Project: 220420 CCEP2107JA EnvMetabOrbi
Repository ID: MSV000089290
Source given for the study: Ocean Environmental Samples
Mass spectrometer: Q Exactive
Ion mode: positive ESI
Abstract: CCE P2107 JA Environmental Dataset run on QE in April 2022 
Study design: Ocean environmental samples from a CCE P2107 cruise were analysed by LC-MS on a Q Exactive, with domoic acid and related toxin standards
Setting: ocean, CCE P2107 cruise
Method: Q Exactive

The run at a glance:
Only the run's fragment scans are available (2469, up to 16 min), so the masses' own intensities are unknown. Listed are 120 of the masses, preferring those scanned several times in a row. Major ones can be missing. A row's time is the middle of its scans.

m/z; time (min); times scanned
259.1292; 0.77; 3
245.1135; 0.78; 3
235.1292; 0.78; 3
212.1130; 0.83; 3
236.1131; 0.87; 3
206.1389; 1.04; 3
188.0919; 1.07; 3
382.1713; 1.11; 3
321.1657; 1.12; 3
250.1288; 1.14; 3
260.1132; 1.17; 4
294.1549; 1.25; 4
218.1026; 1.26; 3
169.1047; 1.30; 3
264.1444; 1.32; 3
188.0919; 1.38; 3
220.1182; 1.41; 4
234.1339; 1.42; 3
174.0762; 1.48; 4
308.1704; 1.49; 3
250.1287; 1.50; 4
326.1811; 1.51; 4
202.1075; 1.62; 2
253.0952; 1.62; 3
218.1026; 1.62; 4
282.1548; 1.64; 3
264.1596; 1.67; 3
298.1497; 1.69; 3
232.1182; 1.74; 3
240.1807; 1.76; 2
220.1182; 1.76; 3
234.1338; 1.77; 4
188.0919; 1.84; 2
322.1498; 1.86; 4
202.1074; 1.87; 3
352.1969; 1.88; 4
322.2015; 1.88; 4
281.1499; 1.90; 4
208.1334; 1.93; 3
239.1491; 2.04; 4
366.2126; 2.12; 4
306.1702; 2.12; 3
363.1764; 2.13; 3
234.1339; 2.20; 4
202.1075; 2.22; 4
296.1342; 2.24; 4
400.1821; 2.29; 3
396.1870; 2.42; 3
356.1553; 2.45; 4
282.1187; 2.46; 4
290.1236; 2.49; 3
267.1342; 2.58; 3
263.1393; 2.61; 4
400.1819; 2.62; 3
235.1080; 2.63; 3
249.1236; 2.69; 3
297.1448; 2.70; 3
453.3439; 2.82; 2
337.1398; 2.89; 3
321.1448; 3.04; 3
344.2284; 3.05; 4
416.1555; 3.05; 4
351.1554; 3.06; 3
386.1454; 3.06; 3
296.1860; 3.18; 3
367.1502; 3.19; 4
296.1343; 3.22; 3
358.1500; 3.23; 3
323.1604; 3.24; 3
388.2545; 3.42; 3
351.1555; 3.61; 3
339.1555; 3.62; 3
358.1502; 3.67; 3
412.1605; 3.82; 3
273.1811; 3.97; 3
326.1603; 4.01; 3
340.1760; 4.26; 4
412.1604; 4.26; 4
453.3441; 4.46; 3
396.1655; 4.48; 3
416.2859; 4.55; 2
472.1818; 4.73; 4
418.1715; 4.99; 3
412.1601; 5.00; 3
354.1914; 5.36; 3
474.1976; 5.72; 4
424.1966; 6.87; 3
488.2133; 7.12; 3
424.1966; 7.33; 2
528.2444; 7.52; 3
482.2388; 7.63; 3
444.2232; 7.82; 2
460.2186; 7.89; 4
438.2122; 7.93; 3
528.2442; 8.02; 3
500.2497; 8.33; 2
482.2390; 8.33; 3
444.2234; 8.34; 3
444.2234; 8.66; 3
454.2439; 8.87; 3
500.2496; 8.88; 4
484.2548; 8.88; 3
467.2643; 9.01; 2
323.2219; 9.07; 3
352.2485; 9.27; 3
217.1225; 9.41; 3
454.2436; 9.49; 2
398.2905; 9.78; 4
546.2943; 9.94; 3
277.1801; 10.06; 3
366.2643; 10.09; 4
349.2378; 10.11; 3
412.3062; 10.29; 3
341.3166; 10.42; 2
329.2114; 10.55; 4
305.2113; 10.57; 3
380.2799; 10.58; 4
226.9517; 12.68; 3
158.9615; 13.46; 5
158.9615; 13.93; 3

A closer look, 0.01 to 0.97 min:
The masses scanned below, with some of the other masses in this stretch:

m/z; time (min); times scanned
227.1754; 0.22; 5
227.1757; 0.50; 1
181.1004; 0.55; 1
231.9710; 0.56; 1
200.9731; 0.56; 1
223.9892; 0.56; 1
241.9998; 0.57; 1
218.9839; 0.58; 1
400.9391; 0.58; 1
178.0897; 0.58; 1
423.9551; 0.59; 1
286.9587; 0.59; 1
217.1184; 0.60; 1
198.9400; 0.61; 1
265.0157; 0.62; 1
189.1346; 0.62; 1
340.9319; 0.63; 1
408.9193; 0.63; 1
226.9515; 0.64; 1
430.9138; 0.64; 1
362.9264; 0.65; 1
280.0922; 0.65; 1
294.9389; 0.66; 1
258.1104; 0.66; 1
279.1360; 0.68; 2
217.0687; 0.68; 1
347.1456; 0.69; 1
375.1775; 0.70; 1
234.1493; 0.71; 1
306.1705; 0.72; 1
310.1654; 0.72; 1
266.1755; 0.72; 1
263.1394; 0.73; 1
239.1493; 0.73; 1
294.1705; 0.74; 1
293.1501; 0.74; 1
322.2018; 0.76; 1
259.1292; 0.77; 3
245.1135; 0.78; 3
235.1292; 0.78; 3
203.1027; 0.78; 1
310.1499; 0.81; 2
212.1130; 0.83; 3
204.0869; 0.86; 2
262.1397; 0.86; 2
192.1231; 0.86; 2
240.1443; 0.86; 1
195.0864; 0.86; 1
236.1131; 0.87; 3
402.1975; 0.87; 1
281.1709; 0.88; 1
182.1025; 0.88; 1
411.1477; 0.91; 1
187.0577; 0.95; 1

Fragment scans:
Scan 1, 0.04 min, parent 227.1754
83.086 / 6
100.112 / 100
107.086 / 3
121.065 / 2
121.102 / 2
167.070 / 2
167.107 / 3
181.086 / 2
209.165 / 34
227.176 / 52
Composition C12H23N2O2+; not identified further. Estimated probability 1.00.
Annotated peaks:
227.176: C12H23N2O2+ (precursor)
209.165: C12H21N2O+ (loss of H2O)
100.112: C6H14N+
83.086: C6H11+

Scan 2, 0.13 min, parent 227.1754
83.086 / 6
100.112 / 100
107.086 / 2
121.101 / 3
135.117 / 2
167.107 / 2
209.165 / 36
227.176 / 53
Composition C12H23N2O2+; not identified further. Estimated probability 1.00.
Annotated peaks:
227.176: C12H23N2O2+ (precursor)
209.165: C12H21N2O+ (loss of H2O)
100.112: C6H14N+
83.086: C6H11+

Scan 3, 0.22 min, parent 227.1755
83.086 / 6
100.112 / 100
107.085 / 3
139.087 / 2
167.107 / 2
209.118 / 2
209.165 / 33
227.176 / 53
Composition C12H23N2O2+; not identified further. Estimated probability 1.00.
Annotated peaks:
227.176: C12H23N2O2+ (precursor)
209.165: C12H21N2O+ (loss of H2O)
100.112: C6H14N+
83.086: C6H11+

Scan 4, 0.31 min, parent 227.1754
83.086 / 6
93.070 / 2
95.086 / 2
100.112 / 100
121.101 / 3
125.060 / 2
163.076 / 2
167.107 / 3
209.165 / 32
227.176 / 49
Composition C12H23N2O2+; not identified further. Estimated probability 1.00.
Annotated peaks:
227.176: C12H23N2O2+ (precursor)
209.165: C12H21N2O+ (loss of H2O)
100.112: C6H14N+
83.086: C6H11+

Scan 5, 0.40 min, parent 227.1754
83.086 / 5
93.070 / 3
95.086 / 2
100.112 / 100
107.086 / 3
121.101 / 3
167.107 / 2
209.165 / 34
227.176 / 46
Composition C12H23N2O2+; not identified further. Estimated probability 1.00.
Annotated peaks:
227.176: C12H23N2O2+ (precursor)
209.165: C12H21N2O+ (loss of H2O)
100.112: C6H14N+
83.086: C6H11+

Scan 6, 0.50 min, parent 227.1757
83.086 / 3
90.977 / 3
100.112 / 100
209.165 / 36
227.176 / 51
Composition C12H23N2O2+; not identified further. Estimated probability 1.00.
Annotated peaks:
227.176: C12H23N2O2+ (precursor)
209.165: C12H21N2O+ (loss of H2O)
100.112: C6H14N+

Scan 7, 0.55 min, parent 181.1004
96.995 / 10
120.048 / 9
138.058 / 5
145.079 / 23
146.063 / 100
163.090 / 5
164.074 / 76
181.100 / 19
Likely formula C6H16N2O2S ([M+H]+, ion C6H17N2O2S+). Estimated probability 0.77.
Annotated peaks:
181.100: C6H17N2O2S+ (precursor)
164.074: C6H14NO2S+ (loss of NH3)
163.090: C6H15N2OS+ (loss of H2O)
146.063: C6H12NOS+ (loss of H2O + NH3)
145.079: C6H13N2S+ (loss of 2 H2O)
138.058: C4H12NO2S+ (loss of C2H5N)
120.048: C4H10NOS+ (loss of C2H7NO)

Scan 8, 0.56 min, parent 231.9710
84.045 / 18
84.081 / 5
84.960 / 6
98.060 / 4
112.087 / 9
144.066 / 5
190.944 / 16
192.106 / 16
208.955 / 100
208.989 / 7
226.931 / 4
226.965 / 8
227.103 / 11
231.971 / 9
Likely inorganic or metal-containing ion. This scan alone may not settle the call. Estimated probability 0.78.

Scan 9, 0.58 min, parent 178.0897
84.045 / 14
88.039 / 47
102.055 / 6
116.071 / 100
Composition C7H16NO2S+; not identified further. Estimated probability 0.99.
Annotated peaks:
116.071: C5H10NO2+ (loss of C2H6S)
102.055: C4H8NO2+ (loss of C3H8S)
88.039: C3H6NO2+ (loss of C4H10S)
84.045: C4H6NO+
Structure candidates for C7H16NO2S [M]+, most likely first:
(3-amino-4-methoxy-4-oxobutyl)-dimethylsulfanium, COC(=O)C(N)CC[S+](C)C (31%)
none of these (69%)

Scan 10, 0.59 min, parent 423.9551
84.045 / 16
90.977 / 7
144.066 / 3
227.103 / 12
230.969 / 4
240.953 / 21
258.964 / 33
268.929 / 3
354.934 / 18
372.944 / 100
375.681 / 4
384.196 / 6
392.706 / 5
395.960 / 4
Likely inorganic or metal-containing ion. Estimated probability 0.80.

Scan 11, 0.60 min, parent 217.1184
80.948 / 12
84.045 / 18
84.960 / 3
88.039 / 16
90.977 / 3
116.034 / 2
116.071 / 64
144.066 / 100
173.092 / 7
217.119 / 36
Tentative composition C9H17N2O4+. Estimated probability 0.84. Class: Carboxylic acids and derivatives.
Annotated peaks:
217.119: C9H17N2O4+ (precursor)
173.092: C7H13N2O3+ (loss of C2H4O)
144.066: C6H10NO3+ (loss of C3H7NO)
116.071: C5H10NO2+
88.039: C3H6NO2+
84.045: C4H6NO+

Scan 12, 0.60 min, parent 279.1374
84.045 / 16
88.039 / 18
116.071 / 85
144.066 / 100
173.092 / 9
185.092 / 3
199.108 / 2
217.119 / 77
Likely formula C11H23N2O4S ([M]+, ion C11H23N2O4S+). Estimated probability 0.77. Class: Carboxylic acids and derivatives.
Annotated peaks:
217.119: C9H17N2O4+ (loss of C2H6S)
173.092: C7H13N2O3+
144.066: C6H10NO3+
116.071: C5H10NO2+
88.039: C3H6NO2+
84.045: C4H6NO+
Structure candidates for C11H23N2O4S [M]+, most likely first:
COC(=O)C(CC[S+](C)C)NC(=O)C(N)C(C)O (in silico) (12%)
none of these (88%)

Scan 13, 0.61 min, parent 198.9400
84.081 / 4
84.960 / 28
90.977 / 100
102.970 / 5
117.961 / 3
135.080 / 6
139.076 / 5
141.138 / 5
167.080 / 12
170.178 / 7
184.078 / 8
Likely inorganic or metal-containing ion. Estimated probability 0.80.

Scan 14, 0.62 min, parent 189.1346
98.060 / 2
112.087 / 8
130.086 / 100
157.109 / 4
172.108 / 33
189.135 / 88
Likely formula C7H16N4O2 ([M+H]+, ion C7H17N4O2+). Estimated probability 0.97. Class: Carboxylic acids and derivatives.
Annotated peaks:
189.135: C7H17N4O2+ (precursor)
172.108: C7H14N3O2+ (loss of NH3)
157.109: C6H13N4O+ (loss of CH4O)
130.086: C6H12NO2+ (loss of CH5N3)
112.087: C5H10N3+ (loss of C2H7NO2)
Structure candidates for C7H16N4O2 [M+H]+, most likely first:
Arginine methyl ester, COC(=O)C(N)CCCN=C(N)N (29%)
none of these (71%)

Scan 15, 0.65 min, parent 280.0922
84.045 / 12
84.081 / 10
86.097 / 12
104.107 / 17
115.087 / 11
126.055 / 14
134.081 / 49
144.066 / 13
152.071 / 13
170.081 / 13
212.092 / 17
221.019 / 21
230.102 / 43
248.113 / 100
Composition C8H20NNaO6P+; not identified further. Estimated probability 0.98. Class: Glycerophospholipids. Another ion of the same compound would help confirm this.
Annotated peaks:
221.019: C5H11NaO6P+ (loss of C3H9N)
170.081: C8H12NO3+
152.071: C8H10NO2+
144.066: C6H10NO3+
134.081: C5H12NO3+
126.055: C6H8NO2+
104.107: C5H14NO+
86.097: C5H12N+
84.081: C5H10N+
84.045: C4H6NO+

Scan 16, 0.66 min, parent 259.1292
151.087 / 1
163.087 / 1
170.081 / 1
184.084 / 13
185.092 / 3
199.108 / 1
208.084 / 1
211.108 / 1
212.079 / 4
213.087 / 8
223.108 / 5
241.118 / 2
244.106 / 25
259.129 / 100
Likely formula C11H18N2O5 ([M+H]+, ion C11H19N2O5+). Estimated probability 1.00.
Annotated peaks:
259.129: C11H19N2O5+ (precursor)
244.106: C10H16N2O5+•
241.118: C11H17N2O4+ (loss of H2O)
223.108: C11H15N2O3+ (loss of 2 H2O)
213.087: C9H13N2O4+ (loss of C2H6O)
212.079: C9H12N2O4+•
211.108: C10H15N2O3+ (loss of CH4O2)
199.108: C9H15N2O3+ (loss of C2H4O2)
185.092: C8H13N2O3+ (loss of C3H6O2)
184.084: C8H12N2O3+•
170.081: C8H12NO3+ (loss of C3H7NO2)
163.087: C9H11N2O+
151.087: C8H11N2O+
Structure candidates for C11H18N2O5 [M+H]+, most likely first:
aplysiapalythine C, CN=C1CC(O)(CO)CC(NCC(=O)O)=C1OC (29%)
COC1=C(NC=C(O)CO)CC(O)(CO)CC1=N (in silico) (6%)
none of these (65%)

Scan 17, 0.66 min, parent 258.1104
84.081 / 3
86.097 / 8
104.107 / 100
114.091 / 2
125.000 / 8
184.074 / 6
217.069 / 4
Ranked ion formulas (unconfirmed): C8H21NO6P+, score 0.71; C10H21KNO4+, score 0.16. If C8H21NO6P+: assigned ions: 184.074 C5H15NO4P+, 125.000 C2H6O4P+, 104.107 C5H14NO+, 86.097 C5H12N+. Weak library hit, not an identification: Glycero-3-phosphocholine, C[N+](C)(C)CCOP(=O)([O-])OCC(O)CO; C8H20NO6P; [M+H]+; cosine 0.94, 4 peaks.

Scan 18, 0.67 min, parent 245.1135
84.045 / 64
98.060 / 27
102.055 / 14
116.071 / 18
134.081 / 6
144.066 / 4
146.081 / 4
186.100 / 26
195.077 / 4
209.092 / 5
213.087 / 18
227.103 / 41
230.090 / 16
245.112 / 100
Composition C10H17N2O5+; not identified further. Estimated probability 1.00. Class: Carboxylic acids and derivatives.
Annotated peaks:
245.112: C10H17N2O5+ (precursor)
230.090: C9H14N2O5+•
227.103: C10H15N2O4+ (loss of H2O)
213.087: C9H13N2O4+ (loss of CH4O)
209.092: C10H13N2O3+ (loss of 2 H2O)
195.077: C9H11N2O3+
146.081: C6H12NO3+ (loss of C4H5NO2)
144.066: C6H10NO3+
134.081: C5H12NO3+
116.071: C5H10NO2+
102.055: C4H8NO2+
98.060: C5H8NO+
84.045: C4H6NO+

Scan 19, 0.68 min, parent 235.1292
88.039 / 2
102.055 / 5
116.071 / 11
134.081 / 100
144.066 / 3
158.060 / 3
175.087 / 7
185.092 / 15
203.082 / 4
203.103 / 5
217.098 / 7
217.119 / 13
Likely formula C9H18N2O5 ([M+H]+, ion C9H19N2O5+). Estimated probability 0.98. Class: Carboxylic acids and derivatives.
Annotated peaks:
217.119: C9H17N2O4+ (loss of H2O)
203.103: C8H15N2O4+ (loss of CH4O)
185.092: C8H13N2O3+
134.081: C5H12NO3+
116.071: C5H10NO2+
102.055: C4H8NO2+

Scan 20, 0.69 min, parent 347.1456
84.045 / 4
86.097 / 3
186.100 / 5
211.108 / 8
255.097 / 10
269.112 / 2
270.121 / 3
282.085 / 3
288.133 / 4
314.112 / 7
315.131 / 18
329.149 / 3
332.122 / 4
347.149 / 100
Fragments with one fitting formula: 86.097 C5H12N+, 84.045 C4H6NO+. Commonly read as 86.097 (leucine or isoleucine immonium), 84.045 (glutamate or glutamine fragment), though other structures fit.

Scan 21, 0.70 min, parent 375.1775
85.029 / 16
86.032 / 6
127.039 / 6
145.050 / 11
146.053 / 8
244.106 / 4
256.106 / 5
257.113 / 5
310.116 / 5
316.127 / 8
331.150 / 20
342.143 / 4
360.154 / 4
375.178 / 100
Likely formula C16H26N2O8 ([M+H]+, ion C16H27N2O8+). Estimated probability 0.80.
Annotated peaks:
375.178: C16H27N2O8+ (precursor)
360.154: C15H24N2O8+•
342.143: C15H22N2O7+•
331.150: C14H23N2O7+ (loss of C2H4O)
316.127: C13H20N2O7+•
310.116: C14H18N2O6+•
257.113: C11H17N2O5+
256.106: C11H16N2O5+•
244.106: C10H16N2O5+•
145.050: C6H9O4+
127.039: C6H7O3+
85.029: C4H5O2+

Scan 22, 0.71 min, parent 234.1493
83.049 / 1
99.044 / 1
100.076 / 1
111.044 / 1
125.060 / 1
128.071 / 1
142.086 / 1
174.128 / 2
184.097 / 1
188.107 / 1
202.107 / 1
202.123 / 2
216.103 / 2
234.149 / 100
Composition C14H20NO2+; not identified further. Estimated probability 0.99.
Annotated peaks:
234.149: C14H20NO2+ (precursor)
202.123: C13H16NO+ (loss of CH4O)
188.107: C12H14NO+ (loss of C2H6O)
174.128: C12H16N+ (loss of C2H4O2)
142.086: C7H12NO2+ (loss of C7H8)
128.071: C6H10NO2+
125.060: C7H9O2+
111.044: C6H7O2+
100.076: C5H10NO+
99.044: C5H7O2+
83.049: C5H7O+

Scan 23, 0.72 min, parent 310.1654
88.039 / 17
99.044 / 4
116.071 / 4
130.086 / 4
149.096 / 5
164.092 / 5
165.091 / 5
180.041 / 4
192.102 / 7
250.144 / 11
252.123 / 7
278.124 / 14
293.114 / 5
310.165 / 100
Composition C16H24NO5+; not identified further. Estimated probability 0.97.
Annotated peaks:
310.165: C16H24NO5+ (precursor)
252.123: C13H18NO4+ (loss of C3H6O)
250.144: C14H20NO3+ (loss of C2H4O2)
192.102: C11H14NO2+
165.091: C10H13O2+
164.092: C6H14NO4+
149.096: C10H13O+
130.086: C6H12NO2+
116.071: C5H10NO2+
99.044: C5H7O2+
88.039: C3H6NO2+

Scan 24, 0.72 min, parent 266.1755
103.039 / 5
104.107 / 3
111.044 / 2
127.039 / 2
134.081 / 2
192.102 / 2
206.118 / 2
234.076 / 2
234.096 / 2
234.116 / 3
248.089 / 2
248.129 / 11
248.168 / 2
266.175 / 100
Tentative composition C15H24NO3+. Estimated probability 0.64.
Annotated peaks:
266.175: C15H24NO3+ (precursor)
206.118: C12H16NO2+ (loss of C3H8O)
192.102: C11H14NO2+ (loss of C4H10O)
134.081: C5H12NO3+
127.039: C6H7O3+
111.044: C6H7O2+
104.107: C5H14NO+
103.039: C4H7O3+

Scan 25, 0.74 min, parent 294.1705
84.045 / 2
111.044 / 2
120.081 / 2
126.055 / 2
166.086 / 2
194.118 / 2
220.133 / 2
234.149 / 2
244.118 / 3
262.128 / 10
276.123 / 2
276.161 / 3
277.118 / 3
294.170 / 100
Tentative composition C16H24NO4+. Estimated probability 0.57.
Annotated peaks:
294.170: C16H24NO4+ (precursor)
234.149: C14H20NO2+ (loss of C2H4O2)
220.133: C13H18NO2+ (loss of C3H6O2)
194.118: C11H16NO2+
166.086: C9H12NO2+
126.055: C6H8NO2+
120.081: C8H10N+
111.044: C6H7O2+
84.045: C4H6NO+

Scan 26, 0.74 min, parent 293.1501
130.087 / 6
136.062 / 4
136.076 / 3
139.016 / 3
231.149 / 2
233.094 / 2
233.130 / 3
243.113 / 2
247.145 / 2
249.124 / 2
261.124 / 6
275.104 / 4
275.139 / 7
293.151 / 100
Likely formula C15H20N2O4 ([M+H]+, ion C15H21N2O4+). Estimated probability 0.79.
Annotated peaks:
293.151: C15H21N2O4+ (precursor)
275.139: C15H19N2O3+ (loss of H2O)
261.124: C14H17N2O3+ (loss of CH4O)
249.124: C13H17N2O3+ (loss of C2H4O)
247.145: C14H19N2O2+ (loss of CH2O2)
243.113: C14H15N2O2+
233.130: C13H17N2O2+ (loss of C2H4O2)
231.149: C14H19N2O+ (loss of CH2O3)
136.076: C8H10NO+
130.087: C6H12NO2+
Structure candidates for C15H20N2O4 [M+H]+, most likely first:
COC(O)C1(C)C(C#N)=C(N)OC2=C1C(=O)CC(C)(C)C2 (10%)
none of these (90%)

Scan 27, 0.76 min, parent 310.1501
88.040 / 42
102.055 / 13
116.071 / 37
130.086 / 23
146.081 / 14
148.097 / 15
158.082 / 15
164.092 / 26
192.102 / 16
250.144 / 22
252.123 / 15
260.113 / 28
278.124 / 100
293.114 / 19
Composition C12H24NO8+; not identified further. Estimated probability 0.99.
Annotated peaks:
278.124: C11H20NO7+ (loss of CH4O)
260.113: C11H18NO6+
192.102: C11H14NO2+
164.092: C6H14NO4+
158.082: C7H12NO3+
148.097: C6H14NO3+
146.081: C6H12NO3+
130.086: C6H12NO2+
116.071: C5H10NO2+
102.055: C4H8NO2+
88.040: C3H6NO2+

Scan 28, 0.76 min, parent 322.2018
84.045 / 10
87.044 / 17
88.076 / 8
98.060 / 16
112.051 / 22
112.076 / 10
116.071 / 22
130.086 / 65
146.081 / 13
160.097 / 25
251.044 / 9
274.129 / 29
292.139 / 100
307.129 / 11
Tentative composition C18H28NO4+. This scan alone may not settle the call. Estimated probability 0.74.
Annotated peaks:
160.097: C7H14NO3+
146.081: C6H12NO3+
130.086: C6H12NO2+
116.071: C5H10NO2+
112.076: C6H10NO+
98.060: C5H8NO+
88.076: C4H10NO+
87.044: C4H7O2+
84.045: C4H6NO+

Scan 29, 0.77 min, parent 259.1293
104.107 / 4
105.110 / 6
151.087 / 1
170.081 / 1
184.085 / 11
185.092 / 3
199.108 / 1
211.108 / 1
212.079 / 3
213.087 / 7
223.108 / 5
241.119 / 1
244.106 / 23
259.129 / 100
Likely formula C11H18N2O5 ([M+H]+, ion C11H19N2O5+). Estimated probability 0.99.
Annotated peaks:
259.129: C11H19N2O5+ (precursor)
244.106: C10H16N2O5+•
241.119: C11H17N2O4+ (loss of H2O)
223.108: C11H15N2O3+ (loss of 2 H2O)
213.087: C9H13N2O4+ (loss of C2H6O)
212.079: C9H12N2O4+•
211.108: C10H15N2O3+ (loss of CH4O2)
199.108: C9H15N2O3+ (loss of C2H4O2)
185.092: C8H13N2O3+ (loss of C3H6O2)
184.085: C8H12N2O3+•
170.081: C8H12NO3+ (loss of C3H7NO2)
151.087: C8H11N2O+
104.107: C5H14NO+
Structure candidates for C11H18N2O5 [M+H]+, most likely first:
aplysiapalythine C, CN=C1CC(O)(CO)CC(NCC(=O)O)=C1OC (29%)
COC1=C(NC=C(O)CO)CC(O)(CO)CC1=N (in silico) (6%)
none of these (65%)

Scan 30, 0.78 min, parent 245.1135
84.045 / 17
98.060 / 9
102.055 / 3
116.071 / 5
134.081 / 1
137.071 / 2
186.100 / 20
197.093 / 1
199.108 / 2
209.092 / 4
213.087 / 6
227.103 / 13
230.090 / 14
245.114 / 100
Composition C10H17N2O5+; not identified further. Estimated probability 1.00. Class: Carboxylic acids and derivatives.
Annotated peaks:
245.114: C10H17N2O5+ (precursor)
230.090: C9H14N2O5+•
227.103: C10H15N2O4+ (loss of H2O)
213.087: C9H13N2O4+ (loss of CH4O)
209.092: C10H13N2O3+ (loss of 2 H2O)
199.108: C9H15N2O3+ (loss of CH2O2)
197.093: C9H13N2O3+ (loss of CH4O2)
137.071: C7H9N2O+
134.081: C5H12NO3+
116.071: C5H10NO2+
102.055: C4H8NO2+
98.060: C5H8NO+
84.045: C4H6NO+

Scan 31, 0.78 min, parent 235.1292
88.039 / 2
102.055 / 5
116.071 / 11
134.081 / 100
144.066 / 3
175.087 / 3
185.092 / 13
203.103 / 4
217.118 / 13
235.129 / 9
Likely formula C9H18N2O5 ([M+H]+, ion C9H19N2O5+). Estimated probability 0.99. Class: Carboxylic acids and derivatives.
Annotated peaks:
235.129: C9H19N2O5+ (precursor)
217.118: C9H17N2O4+ (loss of H2O)
203.103: C8H15N2O4+ (loss of CH4O)
185.092: C8H13N2O3+
134.081: C5H12NO3+
116.071: C5H10NO2+
102.055: C4H8NO2+

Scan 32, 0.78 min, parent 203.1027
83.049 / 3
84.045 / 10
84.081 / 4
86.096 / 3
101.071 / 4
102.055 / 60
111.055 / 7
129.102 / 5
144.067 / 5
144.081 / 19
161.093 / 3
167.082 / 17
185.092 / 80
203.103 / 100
Composition C8H15N2O4+; not identified further. Estimated probability 1.00. Class: Carboxylic acids and derivatives.
Annotated peaks:
203.103: C8H15N2O4+ (precursor)
185.092: C8H13N2O3+ (loss of H2O)
167.082: C8H11N2O2+ (loss of 2 H2O)
161.093: C6H13N2O3+ (loss of C2H2O)
144.067: C6H10NO3+ (loss of C2H5NO)
129.102: C6H13N2O+ (loss of C2H2O3)
111.055: C5H7N2O+ (loss of C3H8O3)
102.055: C4H8NO2+
101.071: C4H9N2O+
86.096: C5H12N+
84.081: C5H10N+
84.045: C4H6NO+
83.049: C5H7O+

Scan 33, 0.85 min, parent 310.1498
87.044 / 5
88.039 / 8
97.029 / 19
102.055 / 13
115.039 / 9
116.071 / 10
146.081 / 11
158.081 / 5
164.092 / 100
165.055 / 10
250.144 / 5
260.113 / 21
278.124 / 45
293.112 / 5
Composition C12H24NO8+; not identified further. Estimated probability 0.91.
Annotated peaks:
278.124: C11H20NO7+ (loss of CH4O)
260.113: C11H18NO6+
165.055: C9H9O3+
164.092: C6H14NO4+
158.081: C7H12NO3+
146.081: C6H12NO3+
116.071: C5H10NO2+
115.039: C5H7O3+
102.055: C4H8NO2+
97.029: C5H5O2+
88.039: C3H6NO2+
87.044: C4H7O2+

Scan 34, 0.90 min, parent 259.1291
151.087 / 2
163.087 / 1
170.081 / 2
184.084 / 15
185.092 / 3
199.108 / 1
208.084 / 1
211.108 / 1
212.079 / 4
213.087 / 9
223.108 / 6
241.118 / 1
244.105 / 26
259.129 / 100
Likely formula C11H18N2O5 ([M+H]+, ion C11H19N2O5+). Estimated probability 1.00.
Annotated peaks:
259.129: C11H19N2O5+ (precursor)
244.105: C10H16N2O5+•
241.118: C11H17N2O4+ (loss of H2O)
223.108: C11H15N2O3+ (loss of 2 H2O)
213.087: C9H13N2O4+ (loss of C2H6O)
212.079: C9H12N2O4+•
211.108: C10H15N2O3+ (loss of CH4O2)
199.108: C9H15N2O3+ (loss of C2H4O2)
185.092: C8H13N2O3+ (loss of C3H6O2)
184.084: C8H12N2O3+•
170.081: C8H12NO3+ (loss of C3H7NO2)
163.087: C9H11N2O+
151.087: C8H11N2O+
Structure candidates for C11H18N2O5 [M+H]+, most likely first:
aplysiapalythine C, CN=C1CC(O)(CO)CC(NCC(=O)O)=C1OC (29%)
COC1=C(NC=C(O)CO)CC(O)(CO)CC1=N (in silico) (6%)
none of these (65%)

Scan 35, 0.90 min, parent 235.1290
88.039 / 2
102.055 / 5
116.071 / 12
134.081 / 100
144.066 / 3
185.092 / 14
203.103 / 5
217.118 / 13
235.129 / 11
Likely formula C9H18N2O5 ([M+H]+, ion C9H19N2O5+). Estimated probability 0.99. Class: Carboxylic acids and derivatives.
Annotated peaks:
235.129: C9H19N2O5+ (precursor)
217.118: C9H17N2O4+ (loss of H2O)
203.103: C8H15N2O4+ (loss of CH4O)
185.092: C8H13N2O3+
134.081: C5H12NO3+
116.071: C5H10NO2+
102.055: C4H8NO2+

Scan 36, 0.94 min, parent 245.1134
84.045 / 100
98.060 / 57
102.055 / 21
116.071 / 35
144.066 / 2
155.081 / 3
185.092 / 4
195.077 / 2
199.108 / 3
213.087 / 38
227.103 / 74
Composition C10H17N2O5+; not identified further. Estimated probability 1.00. Class: Carboxylic acids and derivatives.
Annotated peaks:
227.103: C10H15N2O4+ (loss of H2O)
213.087: C9H13N2O4+ (loss of CH4O)
116.071: C5H10NO2+
102.055: C4H8NO2+
98.060: C5H8NO+
84.045: C4H6NO+

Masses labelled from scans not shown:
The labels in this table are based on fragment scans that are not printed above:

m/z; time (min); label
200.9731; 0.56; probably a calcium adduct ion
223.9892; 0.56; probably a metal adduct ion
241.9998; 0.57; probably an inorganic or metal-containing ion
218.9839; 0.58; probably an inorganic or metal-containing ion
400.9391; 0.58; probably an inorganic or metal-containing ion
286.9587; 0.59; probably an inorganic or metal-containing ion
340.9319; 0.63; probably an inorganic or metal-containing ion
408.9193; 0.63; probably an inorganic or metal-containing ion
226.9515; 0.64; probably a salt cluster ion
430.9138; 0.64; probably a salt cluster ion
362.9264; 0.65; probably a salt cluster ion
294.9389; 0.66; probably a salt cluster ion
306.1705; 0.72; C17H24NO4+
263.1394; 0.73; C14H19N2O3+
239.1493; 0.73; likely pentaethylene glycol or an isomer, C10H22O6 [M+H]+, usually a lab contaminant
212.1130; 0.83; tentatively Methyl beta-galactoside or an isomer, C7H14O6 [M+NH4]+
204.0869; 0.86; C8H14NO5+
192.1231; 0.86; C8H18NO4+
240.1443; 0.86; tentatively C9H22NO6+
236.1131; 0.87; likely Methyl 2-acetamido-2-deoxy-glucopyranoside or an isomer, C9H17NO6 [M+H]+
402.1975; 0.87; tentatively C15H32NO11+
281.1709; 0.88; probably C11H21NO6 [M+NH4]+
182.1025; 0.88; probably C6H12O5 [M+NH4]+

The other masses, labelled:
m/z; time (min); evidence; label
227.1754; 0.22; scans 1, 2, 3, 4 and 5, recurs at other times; C12H23N2O2+ (perhaps background, or a peak's tail)
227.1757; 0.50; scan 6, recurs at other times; C12H23N2O2+ (perhaps background, or a peak's tail)
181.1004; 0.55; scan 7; probably C6H16N2O2S [M+H]+
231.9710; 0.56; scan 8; probably an inorganic or metal-containing ion
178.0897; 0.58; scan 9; C7H16NO2S+
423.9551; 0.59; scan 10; probably an inorganic or metal-containing ion
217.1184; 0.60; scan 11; tentatively C9H17N2O4+
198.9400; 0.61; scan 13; probably an inorganic or metal-containing ion
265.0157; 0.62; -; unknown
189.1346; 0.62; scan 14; probably C7H16N4O2 [M+H]+
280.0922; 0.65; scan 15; probably C8H20NNaO6P+
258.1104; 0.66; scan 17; unknown
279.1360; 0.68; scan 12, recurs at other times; probably C11H23N2O4S [M]+ (perhaps background, or a peak's tail)
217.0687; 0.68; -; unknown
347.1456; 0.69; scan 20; unknown
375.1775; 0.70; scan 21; probably C16H26N2O8 [M+H]+
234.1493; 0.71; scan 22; C14H20NO2+
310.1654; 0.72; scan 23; C16H24NO5+
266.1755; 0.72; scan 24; tentatively C15H24NO3+
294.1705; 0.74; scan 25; tentatively C16H24NO4+
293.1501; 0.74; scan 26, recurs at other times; probably C15H20N2O4 [M+H]+ (perhaps background, or a peak's tail)
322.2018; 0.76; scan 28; tentatively C18H28NO4+
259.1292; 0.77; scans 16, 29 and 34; probably C11H18N2O5 [M+H]+
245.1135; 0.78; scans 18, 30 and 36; C10H17N2O5+
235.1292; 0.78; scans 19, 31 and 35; probably C9H18N2O5 [M+H]+
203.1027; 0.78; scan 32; C8H15N2O4+
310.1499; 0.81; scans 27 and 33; C12H24NO8+
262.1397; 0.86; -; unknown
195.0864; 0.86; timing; probably [M+H]+ of the molecule that gives 212.1130 (tentatively Methyl beta-galactoside or an isomer)
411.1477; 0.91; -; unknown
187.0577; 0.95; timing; probably [M+Na]+ of the molecule that gives 182.1025 (C6H12O5)

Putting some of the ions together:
- At 0.83 min, 2 masses probably come from one molecule, tentatively Methyl beta-galactoside or an isomer (C7H14O6): 212.1130 [M+NH4]+ and 195.0864 [M+H]+.
- At 0.88 min, 2 masses probably come from one molecule, C6H12O5: 182.1025 [M+NH4]+ and 187.0577 [M+Na]+.